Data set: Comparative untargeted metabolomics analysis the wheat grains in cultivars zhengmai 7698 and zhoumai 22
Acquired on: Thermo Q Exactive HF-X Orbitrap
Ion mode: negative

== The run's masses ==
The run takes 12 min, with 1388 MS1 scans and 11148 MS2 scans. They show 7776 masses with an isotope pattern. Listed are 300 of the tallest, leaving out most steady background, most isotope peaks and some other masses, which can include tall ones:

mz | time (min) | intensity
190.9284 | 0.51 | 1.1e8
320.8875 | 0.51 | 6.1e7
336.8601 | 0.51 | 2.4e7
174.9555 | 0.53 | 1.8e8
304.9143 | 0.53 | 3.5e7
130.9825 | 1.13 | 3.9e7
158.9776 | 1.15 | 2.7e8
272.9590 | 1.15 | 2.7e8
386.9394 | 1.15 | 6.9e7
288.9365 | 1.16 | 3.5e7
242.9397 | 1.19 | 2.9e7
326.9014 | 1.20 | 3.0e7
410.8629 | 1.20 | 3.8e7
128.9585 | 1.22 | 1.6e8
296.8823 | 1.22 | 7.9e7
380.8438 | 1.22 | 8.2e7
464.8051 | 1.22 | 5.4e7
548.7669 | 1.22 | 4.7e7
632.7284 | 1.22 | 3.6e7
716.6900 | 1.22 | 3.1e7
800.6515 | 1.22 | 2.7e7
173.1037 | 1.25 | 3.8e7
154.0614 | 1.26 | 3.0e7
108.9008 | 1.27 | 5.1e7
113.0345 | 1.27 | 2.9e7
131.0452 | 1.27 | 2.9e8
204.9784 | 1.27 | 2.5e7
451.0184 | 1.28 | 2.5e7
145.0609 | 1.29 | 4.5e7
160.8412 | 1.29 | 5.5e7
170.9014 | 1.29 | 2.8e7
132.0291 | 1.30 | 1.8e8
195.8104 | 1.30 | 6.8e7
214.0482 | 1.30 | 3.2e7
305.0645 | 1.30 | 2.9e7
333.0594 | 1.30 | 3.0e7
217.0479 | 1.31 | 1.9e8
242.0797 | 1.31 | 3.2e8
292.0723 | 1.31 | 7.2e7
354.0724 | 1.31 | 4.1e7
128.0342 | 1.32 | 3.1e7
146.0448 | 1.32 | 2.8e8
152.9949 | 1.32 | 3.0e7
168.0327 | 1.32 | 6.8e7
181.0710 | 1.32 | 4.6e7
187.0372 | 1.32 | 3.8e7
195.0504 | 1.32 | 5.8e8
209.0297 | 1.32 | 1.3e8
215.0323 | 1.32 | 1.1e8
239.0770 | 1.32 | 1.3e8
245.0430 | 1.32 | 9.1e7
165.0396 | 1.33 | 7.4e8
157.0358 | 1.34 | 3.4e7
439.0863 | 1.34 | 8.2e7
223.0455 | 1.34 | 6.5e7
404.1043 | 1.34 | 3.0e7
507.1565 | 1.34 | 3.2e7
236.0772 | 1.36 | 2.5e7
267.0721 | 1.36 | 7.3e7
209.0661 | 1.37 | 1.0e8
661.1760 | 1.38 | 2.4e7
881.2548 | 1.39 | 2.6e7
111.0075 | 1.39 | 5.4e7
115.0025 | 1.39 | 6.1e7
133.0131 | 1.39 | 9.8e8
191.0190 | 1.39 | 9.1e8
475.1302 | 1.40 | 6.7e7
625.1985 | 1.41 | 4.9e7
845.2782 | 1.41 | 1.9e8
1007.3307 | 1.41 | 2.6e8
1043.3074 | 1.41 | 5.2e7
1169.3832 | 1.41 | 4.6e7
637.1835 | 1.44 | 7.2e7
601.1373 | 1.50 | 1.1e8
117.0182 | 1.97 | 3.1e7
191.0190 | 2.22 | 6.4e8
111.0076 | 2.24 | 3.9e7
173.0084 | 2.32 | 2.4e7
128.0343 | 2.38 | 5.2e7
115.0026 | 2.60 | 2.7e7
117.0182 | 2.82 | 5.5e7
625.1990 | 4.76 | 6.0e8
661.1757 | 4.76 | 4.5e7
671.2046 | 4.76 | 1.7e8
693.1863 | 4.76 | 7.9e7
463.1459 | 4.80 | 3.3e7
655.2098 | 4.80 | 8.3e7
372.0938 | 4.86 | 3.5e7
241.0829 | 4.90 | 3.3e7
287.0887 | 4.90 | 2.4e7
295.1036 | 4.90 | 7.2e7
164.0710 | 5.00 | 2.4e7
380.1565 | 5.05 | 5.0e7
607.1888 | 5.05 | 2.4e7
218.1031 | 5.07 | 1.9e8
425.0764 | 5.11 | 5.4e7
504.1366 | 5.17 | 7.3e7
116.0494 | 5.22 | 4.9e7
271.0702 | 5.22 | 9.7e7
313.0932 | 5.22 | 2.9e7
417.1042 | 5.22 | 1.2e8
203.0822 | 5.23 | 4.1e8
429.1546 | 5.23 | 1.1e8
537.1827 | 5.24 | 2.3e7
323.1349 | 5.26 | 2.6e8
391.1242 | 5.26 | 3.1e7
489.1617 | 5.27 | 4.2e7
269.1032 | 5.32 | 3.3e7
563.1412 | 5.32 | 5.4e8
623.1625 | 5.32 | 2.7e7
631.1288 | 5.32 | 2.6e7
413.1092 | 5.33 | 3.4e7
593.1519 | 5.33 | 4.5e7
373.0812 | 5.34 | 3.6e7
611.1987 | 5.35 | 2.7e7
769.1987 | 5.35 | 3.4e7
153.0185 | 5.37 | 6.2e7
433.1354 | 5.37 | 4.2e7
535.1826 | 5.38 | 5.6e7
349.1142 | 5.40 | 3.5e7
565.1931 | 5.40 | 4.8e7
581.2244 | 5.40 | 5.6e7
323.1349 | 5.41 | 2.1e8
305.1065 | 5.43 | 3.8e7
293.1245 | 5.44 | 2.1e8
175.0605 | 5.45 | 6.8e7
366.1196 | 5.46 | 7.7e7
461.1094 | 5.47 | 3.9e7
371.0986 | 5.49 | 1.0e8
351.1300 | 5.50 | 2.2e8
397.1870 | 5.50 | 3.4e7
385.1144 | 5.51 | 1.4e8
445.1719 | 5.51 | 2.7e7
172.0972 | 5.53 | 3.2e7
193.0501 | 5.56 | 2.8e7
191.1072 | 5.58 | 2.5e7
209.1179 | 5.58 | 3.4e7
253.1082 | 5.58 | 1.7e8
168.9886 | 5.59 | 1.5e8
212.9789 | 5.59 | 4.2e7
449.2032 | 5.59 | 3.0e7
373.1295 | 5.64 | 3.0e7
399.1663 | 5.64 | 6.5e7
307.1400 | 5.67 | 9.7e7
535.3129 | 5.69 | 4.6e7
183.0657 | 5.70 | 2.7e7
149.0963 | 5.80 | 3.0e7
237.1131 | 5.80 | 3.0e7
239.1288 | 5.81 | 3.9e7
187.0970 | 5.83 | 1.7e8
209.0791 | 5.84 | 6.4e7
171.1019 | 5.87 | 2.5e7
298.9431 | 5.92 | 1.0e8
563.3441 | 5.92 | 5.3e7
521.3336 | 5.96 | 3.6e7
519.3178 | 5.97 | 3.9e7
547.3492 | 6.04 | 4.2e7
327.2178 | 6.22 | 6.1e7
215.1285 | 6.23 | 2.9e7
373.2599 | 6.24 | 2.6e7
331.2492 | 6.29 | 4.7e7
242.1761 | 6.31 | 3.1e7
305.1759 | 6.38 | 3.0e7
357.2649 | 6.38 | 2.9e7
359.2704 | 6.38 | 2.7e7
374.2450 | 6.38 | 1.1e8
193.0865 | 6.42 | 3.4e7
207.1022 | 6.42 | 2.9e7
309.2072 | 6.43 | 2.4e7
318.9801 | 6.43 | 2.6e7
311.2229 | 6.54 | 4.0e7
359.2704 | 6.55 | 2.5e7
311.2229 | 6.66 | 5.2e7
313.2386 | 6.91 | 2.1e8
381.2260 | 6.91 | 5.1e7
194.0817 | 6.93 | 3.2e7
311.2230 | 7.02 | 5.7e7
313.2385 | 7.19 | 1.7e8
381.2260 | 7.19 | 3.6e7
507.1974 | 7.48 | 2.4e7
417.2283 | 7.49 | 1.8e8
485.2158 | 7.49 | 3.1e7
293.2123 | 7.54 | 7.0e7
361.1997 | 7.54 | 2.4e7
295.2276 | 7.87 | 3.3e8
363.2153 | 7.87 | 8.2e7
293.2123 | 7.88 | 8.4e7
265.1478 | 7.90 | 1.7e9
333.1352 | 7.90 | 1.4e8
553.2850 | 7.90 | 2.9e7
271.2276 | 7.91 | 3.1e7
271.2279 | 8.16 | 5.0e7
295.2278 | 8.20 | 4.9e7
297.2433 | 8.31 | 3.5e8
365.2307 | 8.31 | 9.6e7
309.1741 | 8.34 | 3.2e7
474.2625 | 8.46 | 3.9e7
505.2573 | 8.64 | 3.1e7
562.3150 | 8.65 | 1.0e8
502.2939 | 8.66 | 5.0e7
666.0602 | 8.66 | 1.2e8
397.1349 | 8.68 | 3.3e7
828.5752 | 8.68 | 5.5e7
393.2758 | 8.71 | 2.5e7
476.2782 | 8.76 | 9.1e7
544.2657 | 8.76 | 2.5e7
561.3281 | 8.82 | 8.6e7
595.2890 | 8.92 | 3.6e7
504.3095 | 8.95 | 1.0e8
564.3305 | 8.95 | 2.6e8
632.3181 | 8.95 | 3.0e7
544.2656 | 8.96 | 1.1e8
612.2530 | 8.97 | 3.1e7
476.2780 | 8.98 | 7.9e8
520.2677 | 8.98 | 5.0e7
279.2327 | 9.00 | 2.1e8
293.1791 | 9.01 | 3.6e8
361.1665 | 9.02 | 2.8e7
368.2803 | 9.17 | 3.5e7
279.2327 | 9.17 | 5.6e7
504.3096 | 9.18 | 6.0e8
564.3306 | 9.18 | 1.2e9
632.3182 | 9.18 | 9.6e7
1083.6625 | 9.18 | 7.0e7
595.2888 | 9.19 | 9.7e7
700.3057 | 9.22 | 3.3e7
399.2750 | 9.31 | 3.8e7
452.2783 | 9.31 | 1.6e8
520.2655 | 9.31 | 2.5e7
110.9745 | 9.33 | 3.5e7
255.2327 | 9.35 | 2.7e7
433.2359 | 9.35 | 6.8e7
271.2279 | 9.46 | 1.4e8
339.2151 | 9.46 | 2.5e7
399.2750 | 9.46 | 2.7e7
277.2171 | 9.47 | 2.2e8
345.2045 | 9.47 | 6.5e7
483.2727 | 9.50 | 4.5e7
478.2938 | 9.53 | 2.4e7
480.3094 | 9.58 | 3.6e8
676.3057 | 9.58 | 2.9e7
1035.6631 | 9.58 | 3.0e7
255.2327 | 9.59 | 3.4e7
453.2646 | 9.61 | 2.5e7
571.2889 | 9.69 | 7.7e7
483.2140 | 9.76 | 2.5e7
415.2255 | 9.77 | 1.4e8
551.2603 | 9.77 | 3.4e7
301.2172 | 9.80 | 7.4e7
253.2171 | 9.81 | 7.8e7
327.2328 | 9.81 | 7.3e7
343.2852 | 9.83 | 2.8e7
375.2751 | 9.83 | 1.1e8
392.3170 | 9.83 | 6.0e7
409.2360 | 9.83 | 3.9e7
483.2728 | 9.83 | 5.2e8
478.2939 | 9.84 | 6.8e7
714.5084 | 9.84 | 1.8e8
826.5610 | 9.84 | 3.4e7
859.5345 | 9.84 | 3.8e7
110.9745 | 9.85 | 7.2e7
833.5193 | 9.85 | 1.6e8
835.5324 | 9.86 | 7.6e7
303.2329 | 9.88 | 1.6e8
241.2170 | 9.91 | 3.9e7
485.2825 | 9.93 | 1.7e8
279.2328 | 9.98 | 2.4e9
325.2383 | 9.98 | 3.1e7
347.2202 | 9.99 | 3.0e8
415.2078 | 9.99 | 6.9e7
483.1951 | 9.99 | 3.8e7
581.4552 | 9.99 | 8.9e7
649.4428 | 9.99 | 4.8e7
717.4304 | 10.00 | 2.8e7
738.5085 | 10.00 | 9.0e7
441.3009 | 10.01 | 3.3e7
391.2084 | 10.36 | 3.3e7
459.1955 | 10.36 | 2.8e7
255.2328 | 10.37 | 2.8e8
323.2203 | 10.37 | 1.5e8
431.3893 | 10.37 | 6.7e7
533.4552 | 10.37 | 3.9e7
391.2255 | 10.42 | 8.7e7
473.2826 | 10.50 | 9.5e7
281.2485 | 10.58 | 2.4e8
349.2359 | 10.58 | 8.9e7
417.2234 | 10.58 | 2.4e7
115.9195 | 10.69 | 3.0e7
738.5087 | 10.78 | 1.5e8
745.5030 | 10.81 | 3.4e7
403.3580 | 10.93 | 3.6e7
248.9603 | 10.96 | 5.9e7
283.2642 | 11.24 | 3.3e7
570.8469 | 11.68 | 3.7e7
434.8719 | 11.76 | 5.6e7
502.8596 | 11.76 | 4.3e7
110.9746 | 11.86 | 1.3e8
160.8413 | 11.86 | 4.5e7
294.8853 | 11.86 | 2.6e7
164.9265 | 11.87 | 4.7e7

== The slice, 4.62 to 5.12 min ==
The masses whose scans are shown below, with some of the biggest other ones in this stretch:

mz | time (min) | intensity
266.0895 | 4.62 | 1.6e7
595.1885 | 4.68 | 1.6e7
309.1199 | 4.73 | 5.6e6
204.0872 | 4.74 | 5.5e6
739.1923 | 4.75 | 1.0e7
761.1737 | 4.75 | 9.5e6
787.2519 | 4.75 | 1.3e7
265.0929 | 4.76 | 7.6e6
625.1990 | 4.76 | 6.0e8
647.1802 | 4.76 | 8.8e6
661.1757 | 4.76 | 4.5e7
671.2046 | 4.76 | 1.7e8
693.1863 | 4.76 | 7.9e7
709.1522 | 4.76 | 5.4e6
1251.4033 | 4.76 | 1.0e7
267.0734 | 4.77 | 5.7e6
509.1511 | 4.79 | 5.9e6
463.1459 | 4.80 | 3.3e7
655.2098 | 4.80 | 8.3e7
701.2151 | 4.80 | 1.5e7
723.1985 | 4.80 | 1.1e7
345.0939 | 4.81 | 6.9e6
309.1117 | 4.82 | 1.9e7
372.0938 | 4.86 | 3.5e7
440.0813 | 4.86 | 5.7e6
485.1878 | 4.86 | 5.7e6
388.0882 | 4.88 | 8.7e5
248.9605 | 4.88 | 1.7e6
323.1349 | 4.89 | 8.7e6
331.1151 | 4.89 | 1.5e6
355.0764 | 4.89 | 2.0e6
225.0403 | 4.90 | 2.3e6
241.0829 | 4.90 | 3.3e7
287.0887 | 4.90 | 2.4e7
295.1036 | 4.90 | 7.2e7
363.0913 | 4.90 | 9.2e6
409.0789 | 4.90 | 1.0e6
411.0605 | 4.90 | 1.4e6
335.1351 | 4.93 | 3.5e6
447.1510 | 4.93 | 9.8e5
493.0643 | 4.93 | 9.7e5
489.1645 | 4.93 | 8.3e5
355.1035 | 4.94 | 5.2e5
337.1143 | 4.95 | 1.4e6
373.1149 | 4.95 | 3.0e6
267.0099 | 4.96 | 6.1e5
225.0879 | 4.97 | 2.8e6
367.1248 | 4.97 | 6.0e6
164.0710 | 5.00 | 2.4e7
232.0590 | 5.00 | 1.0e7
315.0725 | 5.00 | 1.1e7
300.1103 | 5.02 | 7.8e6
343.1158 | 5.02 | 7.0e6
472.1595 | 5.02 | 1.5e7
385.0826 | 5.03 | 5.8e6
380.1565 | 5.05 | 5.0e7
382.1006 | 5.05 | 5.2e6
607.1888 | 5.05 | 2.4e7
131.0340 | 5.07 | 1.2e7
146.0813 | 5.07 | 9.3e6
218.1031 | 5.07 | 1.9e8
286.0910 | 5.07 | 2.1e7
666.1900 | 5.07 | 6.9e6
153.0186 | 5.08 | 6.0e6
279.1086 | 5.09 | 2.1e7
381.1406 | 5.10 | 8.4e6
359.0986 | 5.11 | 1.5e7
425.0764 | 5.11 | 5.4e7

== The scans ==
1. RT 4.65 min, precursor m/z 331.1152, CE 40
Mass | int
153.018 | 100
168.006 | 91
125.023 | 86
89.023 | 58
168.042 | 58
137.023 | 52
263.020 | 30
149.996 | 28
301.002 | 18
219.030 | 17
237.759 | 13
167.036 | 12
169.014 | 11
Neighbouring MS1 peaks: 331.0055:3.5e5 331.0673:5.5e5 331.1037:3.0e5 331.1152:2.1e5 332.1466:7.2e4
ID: Ranked ion formulas (unconfirmed): C13H19N2O8-, score 0.14. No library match. The spectrum may be mixed.

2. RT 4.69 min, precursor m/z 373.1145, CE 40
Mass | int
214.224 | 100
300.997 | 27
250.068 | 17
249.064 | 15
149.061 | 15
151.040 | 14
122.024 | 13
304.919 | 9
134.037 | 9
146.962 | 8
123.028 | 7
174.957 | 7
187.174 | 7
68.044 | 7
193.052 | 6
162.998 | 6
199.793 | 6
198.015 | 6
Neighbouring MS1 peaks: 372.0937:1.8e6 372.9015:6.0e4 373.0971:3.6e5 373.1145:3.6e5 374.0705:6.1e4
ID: Tentative composition C16H21O10-. This scan alone may not settle the call. Some main peaks are unassigned, so the spectrum may be mixed. The spectrum may be mixed.

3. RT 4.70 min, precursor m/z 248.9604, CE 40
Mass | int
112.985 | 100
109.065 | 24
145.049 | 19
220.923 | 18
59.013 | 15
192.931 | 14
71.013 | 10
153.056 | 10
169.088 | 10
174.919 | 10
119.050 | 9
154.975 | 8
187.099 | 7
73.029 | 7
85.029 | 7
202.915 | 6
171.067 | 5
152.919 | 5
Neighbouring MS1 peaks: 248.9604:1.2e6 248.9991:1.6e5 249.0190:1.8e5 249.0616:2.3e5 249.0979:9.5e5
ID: Probably not a sample metabolite as such: salt cluster ion, C4H4O8Na3-. This scan alone may not settle the call. The spectrum may be mixed.

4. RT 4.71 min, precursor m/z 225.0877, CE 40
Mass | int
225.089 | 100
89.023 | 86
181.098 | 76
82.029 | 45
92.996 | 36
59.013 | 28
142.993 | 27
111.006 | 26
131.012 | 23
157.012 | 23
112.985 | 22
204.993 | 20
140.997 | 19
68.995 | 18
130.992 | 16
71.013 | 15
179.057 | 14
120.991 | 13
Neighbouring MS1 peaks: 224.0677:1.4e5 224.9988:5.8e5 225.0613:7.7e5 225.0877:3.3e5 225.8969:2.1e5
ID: No confident formula. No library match. The spectrum may be mixed.

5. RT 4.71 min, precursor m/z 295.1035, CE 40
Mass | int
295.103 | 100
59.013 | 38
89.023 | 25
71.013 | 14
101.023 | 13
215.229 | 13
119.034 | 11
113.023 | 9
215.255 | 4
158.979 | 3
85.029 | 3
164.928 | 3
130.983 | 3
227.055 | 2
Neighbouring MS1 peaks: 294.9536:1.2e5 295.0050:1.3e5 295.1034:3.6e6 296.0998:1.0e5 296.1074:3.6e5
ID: No confident formula. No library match.

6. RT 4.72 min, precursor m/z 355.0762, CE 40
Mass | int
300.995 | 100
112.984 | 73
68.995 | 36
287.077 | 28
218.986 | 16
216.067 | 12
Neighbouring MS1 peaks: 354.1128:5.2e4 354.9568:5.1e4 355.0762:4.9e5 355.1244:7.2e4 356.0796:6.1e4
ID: Tentative composition C12H16N2NaO9-. This ion alone may not settle the call.

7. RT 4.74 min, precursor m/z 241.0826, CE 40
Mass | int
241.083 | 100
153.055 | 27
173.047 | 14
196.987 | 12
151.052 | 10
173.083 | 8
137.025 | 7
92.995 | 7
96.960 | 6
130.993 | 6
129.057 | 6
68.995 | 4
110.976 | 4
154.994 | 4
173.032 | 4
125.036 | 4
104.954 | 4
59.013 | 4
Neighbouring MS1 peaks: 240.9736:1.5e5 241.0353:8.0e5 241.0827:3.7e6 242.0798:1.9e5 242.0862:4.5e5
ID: No confident formula. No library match.

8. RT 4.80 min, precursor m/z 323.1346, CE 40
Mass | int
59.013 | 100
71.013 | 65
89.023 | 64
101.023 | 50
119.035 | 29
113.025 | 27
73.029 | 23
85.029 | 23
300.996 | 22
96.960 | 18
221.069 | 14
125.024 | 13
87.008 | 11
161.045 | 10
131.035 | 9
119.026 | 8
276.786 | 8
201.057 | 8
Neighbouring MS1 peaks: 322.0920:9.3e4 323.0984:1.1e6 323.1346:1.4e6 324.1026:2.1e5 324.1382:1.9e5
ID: The ion is C13H23O9-.
Peaks: 59.013: C2H3O2- | 71.013: C3H3O2- | 73.029: C3H5O2- | 85.029: C4H5O2- | 87.008: C3H3O3- | 89.023: C3H5O3- | 101.023: C4H5O3- | 125.024: C6H5O3- | 161.045: C6H9O5- (loss of C7H14O4)

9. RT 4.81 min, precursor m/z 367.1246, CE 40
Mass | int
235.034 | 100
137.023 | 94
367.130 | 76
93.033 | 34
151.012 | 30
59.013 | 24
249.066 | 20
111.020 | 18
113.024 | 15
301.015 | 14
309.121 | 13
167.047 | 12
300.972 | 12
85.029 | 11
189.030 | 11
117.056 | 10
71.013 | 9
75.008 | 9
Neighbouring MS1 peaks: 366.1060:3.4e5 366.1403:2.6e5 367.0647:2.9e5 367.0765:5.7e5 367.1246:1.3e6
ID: No confident formula. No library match.

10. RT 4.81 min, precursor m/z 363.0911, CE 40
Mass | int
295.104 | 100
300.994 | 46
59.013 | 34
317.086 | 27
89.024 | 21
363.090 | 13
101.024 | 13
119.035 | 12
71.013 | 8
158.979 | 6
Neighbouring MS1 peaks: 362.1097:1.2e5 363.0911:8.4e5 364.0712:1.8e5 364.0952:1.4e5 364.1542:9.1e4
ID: Tentative composition C12H20NaO11-. This ion alone may not settle the call.

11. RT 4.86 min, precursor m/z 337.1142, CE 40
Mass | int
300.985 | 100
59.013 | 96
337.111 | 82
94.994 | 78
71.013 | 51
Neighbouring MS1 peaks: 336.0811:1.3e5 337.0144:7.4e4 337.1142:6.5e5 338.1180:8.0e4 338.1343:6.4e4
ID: The ion is C13H21O10-.

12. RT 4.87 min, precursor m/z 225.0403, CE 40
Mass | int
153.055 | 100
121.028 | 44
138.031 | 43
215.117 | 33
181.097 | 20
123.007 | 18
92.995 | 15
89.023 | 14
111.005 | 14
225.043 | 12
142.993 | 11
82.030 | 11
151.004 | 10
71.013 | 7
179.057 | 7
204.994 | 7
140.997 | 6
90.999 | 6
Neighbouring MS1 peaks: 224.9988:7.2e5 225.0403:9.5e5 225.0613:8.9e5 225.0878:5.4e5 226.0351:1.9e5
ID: The ion is C10H9O6-.
Peaks: 71.013: C3H3O2- (loss of C7H6O4) | 89.023: C3H5O3- (loss of C7H4O3) | 121.028: C7H5O2- (loss of C3H4O4) | 138.031: C7H6O3-• | 153.055: C8H9O3- (loss of C2O3)

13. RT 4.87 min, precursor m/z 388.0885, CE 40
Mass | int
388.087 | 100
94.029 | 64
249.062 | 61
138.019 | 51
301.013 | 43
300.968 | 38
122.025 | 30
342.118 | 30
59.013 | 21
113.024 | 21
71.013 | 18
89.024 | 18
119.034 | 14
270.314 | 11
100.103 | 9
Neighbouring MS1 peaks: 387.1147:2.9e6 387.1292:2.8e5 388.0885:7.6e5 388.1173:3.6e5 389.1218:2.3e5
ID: Likely formula C15H19NO11 ([M-H]-, ion C15H18NO11-). Likely class: Organooxygen compounds.
Peaks: 59.013: C2H3O2- | 71.013: C3H3O2- | 89.024: C3H5O3- | 94.029: C5H4NO- | 113.024: C5H5O3- | 119.034: C4H7O4- | 138.019: C6H4NO3- | 249.062: C12H11NO5-• | 388.087: C15H18NO11- precursor
Structure candidates for C15H19NO11 [M-H]-, most likely first: O=C(OCC(O)COC1OC(C(=O)O)C(O)C(O)C1O)c1cccnc1O (in silico) (11%) | other (89%)

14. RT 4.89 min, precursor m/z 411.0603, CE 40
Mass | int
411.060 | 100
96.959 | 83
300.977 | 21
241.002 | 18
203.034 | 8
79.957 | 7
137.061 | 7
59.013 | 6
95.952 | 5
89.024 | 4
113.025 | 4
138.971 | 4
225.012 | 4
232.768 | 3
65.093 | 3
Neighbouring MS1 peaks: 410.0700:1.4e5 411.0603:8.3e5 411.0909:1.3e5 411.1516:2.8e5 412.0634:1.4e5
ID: No confident formula. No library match.

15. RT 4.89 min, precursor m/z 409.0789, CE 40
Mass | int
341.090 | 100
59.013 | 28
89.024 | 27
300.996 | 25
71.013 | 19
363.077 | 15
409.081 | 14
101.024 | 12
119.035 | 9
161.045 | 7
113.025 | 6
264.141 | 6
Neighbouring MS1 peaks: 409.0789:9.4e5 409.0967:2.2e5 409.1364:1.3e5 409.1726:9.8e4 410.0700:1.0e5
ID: No confident formula. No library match.

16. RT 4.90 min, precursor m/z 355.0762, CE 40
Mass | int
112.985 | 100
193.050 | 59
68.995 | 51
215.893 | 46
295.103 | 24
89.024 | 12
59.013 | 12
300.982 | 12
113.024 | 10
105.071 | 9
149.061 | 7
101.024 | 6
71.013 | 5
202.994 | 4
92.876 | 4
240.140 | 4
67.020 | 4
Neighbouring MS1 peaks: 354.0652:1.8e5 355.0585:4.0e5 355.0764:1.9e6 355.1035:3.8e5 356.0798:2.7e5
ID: Tentative composition C12H14F3N2O7-. This ion alone may not settle the call.
Peaks: 59.013: C2H3O2- | 68.995: CF3- | 71.013: C3H3O2- | 89.024: C3H5O3- | 101.024: C4H5O3- | 112.985: C2F3O2- | 149.061: C6H10FO3-

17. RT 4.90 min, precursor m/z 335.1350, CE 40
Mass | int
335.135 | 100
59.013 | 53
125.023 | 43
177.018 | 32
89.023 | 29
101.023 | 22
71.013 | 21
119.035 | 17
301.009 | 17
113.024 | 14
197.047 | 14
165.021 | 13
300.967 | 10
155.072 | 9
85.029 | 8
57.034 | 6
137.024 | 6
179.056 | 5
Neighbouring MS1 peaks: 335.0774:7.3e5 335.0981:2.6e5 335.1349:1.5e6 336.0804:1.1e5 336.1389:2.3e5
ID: No confident formula. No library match.

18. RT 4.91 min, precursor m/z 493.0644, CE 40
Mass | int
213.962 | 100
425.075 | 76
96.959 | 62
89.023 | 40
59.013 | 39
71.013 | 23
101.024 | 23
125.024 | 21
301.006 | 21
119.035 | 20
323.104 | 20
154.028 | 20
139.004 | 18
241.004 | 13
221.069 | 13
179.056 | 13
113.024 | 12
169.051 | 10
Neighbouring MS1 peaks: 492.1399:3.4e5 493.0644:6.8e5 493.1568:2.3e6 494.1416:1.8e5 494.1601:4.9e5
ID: No confident formula. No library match. The spectrum may be mixed.

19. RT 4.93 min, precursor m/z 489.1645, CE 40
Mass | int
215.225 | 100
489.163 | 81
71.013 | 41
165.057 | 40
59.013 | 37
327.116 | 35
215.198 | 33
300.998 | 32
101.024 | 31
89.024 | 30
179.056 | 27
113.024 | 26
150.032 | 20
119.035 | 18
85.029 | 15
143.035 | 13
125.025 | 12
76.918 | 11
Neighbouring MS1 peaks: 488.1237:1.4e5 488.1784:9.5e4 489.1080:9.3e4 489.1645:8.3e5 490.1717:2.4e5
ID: Precursor loses C12H20O10 to 165.057. No confident formula. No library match.

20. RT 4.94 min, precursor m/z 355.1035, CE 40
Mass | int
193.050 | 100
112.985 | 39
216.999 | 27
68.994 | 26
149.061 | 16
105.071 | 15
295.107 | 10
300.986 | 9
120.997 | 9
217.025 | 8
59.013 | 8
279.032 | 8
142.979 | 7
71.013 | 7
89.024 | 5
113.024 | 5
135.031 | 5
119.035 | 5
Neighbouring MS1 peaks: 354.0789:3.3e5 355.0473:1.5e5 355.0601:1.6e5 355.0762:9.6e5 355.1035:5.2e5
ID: Likely formula C16H20O9 ([M-H]-, ion C16H19O9-). The spectrum may be mixed.

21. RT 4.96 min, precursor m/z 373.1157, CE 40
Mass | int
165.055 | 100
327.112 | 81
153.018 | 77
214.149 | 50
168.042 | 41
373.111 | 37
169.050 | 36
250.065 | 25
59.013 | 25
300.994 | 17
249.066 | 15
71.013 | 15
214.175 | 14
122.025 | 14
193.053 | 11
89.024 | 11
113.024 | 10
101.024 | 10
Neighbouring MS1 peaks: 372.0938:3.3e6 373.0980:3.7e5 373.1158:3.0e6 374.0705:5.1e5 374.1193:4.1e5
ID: Tentative composition C16H21O10-.
Peaks: 59.013: C2H3O2- | 71.013: C3H3O2- | 89.024: C3H5O3- | 101.024: C4H5O3- | 113.024: C5H5O3- | 153.018: C7H5O4- | 165.055: C9H9O3- | 168.042: C8H8O4-• | 169.050: C8H9O4- | 373.111: C16H21O10- precursor

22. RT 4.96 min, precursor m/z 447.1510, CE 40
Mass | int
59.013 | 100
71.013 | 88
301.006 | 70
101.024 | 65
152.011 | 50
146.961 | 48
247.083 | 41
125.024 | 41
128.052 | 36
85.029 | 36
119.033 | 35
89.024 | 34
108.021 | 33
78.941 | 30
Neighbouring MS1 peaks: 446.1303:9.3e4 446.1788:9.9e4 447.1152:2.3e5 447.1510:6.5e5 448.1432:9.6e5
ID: The ion is C19H27O12-.
Peaks: 59.013: C2H3O2- | 71.013: C3H3O2- | 85.029: C4H5O2- | 89.024: C3H5O3- | 101.024: C4H5O3- | 108.021: C6H4O2-• | 119.033: C4H7O4- | 125.024: C6H5O3- | 152.011: C7H4O4-•

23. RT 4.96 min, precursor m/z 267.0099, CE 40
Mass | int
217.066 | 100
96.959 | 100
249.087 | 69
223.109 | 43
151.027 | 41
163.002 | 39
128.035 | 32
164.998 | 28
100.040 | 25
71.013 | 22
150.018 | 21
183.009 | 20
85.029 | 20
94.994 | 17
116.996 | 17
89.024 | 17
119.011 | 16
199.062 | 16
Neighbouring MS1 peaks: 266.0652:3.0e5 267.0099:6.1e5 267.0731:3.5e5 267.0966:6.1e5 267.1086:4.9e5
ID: No confident formula. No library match. The spectrum may be mixed.

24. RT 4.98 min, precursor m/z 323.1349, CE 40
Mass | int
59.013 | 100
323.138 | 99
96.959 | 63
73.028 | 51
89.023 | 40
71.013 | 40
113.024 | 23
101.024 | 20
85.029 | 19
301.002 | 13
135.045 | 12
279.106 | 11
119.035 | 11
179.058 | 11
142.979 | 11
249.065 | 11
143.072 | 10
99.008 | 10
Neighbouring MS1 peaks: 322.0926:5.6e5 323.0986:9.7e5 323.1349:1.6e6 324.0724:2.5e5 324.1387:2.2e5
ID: No confident formula. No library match. The spectrum may be mixed.

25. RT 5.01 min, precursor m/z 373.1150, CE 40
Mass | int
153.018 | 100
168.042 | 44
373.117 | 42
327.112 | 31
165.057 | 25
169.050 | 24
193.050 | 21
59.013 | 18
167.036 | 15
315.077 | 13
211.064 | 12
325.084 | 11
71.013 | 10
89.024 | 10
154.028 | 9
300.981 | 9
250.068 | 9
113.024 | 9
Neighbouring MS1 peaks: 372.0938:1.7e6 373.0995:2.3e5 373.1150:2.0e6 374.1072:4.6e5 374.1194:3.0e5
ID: Tentative composition C16H21O10-.
Peaks: 59.013: C2H3O2- | 71.013: C3H3O2- | 89.024: C3H5O3- | 113.024: C5H5O3- | 153.018: C7H5O4- | 168.042: C8H8O4-• | 169.050: C8H9O4- | 193.050: C10H9O4- (loss of C6H12O6)

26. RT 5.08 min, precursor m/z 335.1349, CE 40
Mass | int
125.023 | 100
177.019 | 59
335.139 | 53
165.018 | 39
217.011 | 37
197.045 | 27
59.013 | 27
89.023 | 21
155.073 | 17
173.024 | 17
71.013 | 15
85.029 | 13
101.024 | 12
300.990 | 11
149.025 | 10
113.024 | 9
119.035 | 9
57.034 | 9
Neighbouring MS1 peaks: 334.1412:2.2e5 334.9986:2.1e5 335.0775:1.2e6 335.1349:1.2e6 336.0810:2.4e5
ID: No confident formula. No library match. The spectrum may be mixed.

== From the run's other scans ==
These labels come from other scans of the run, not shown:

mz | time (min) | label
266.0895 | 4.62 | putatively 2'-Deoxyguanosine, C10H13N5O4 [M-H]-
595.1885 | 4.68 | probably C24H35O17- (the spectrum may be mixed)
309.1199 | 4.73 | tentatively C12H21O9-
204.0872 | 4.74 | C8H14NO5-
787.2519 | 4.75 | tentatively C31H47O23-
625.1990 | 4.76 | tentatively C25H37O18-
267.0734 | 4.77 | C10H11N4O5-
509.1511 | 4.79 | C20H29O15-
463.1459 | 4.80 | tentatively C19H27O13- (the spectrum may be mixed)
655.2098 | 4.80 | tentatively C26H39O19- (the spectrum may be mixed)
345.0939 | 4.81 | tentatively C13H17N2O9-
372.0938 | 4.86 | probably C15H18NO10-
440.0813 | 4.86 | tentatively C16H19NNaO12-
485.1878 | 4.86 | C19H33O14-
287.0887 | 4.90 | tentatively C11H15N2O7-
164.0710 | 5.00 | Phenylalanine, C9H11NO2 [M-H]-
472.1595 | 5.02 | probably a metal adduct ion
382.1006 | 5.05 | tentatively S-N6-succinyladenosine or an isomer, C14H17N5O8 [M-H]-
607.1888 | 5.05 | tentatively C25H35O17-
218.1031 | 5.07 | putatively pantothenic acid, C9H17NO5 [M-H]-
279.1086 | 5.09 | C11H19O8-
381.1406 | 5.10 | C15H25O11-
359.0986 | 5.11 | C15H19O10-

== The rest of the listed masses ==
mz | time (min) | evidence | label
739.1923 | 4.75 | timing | probably [M+CF3COO]- of the molecule that gives 625.1990 (tentatively C25H38O18)
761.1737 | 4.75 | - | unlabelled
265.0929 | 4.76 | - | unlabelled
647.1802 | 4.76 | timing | probably [M+Na-2H]- of the molecule that gives 625.1990 (tentatively C25H38O18)
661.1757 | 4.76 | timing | probably [M+Cl]- of the molecule that gives 625.1990 (tentatively C25H38O18)
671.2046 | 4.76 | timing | probably [M+HCOO]- of the molecule that gives 625.1990 (tentatively C25H38O18)
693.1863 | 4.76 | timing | probably [M-H+HCOONa]- of the molecule that gives 625.1990 (tentatively C25H38O18)
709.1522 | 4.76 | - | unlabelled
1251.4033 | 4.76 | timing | probably [2M-H]- of the molecule that gives 625.1990 (tentatively C25H38O18)
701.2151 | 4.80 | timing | probably [M+HCOO]- of the molecule that gives 655.2098 (tentatively C26H40O19)
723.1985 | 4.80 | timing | probably [M-H+HCOONa]- of the molecule that gives 655.2098 (tentatively C26H40O19)
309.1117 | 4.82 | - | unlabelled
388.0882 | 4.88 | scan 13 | probably C15H19NO11 [M-H]-
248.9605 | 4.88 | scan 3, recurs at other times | probably a salt cluster ion (perhaps background, or a peak's tail)
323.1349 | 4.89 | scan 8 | C13H23O9-
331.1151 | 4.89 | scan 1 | unlabelled
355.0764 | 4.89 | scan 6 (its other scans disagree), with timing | probably [M+HCOO+HCOONa]- of the molecule that gives 287.0887 (tentatively C10H14N2O5)
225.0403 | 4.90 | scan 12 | C10H9O6-
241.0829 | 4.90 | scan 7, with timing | probably [M-H]- of the molecule that gives 287.0887 (tentatively C10H14N2O5)
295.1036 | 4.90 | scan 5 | unlabelled
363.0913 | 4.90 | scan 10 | tentatively C12H20NaO11-
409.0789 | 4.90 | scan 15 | unlabelled
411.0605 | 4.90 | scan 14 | unlabelled
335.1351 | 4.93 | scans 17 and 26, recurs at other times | unlabelled (perhaps background, or a peak's tail)
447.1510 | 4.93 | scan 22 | C19H27O12-
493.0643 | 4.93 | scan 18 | unlabelled
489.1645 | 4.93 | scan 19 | unlabelled
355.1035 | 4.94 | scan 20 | probably C16H20O9 [M-H]- (the spectrum may be mixed)
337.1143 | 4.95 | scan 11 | probably C13H21O10-
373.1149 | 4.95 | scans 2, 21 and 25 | tentatively C16H21O10- (the spectrum may be mixed)
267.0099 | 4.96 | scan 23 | unlabelled
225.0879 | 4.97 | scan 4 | unlabelled
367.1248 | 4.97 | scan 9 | unlabelled
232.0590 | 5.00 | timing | probably [M-H+HCOONa]- of the molecule that gives 164.0710 (Phenylalanine)
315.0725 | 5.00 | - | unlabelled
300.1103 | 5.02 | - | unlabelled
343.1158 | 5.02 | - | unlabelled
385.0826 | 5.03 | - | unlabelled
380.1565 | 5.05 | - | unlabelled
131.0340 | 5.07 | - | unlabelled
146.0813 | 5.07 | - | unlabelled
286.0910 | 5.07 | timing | probably [M-H+HCOONa]- of the molecule that gives 218.1031 (putatively pantothenic acid)
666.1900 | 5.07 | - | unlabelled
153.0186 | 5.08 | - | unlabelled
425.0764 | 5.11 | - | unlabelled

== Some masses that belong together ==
- At 4.76 min, 7 masses probably come from one molecule, C25H38O18: 625.1990 [M-H]-, 671.2046 [M+HCOO]-, 661.1757 [M+Cl]-, 647.1802 [M+Na-2H]-, 693.1863 [M-H+HCOONa]-, 739.1923 [M+CF3COO]- and 1251.4033 [2M-H]-.
- At 4.80 min, 3 masses probably come from one molecule, C26H40O19: 655.2098 [M-H]-, 701.2151 [M+HCOO]- and 723.1985 [M-H+HCOONa]-.
- At 4.90 min, 3 masses probably come from one molecule, C10H14N2O5: 287.0887 [M+HCOO]-, 241.0829 [M-H]- and 355.0764 [M+HCOO+HCOONa]-.
- At 5.00 min, 2 masses probably come from one molecule, Phenylalanine (C9H11NO2): 164.0710 [M-H]- and 232.0590 [M-H+HCOONa]-.
- At 5.07 min, 2 masses probably come from one molecule, putatively pantothenic acid (C9H17NO5): 218.1031 [M-H]- and 286.0910 [M-H+HCOONa]-.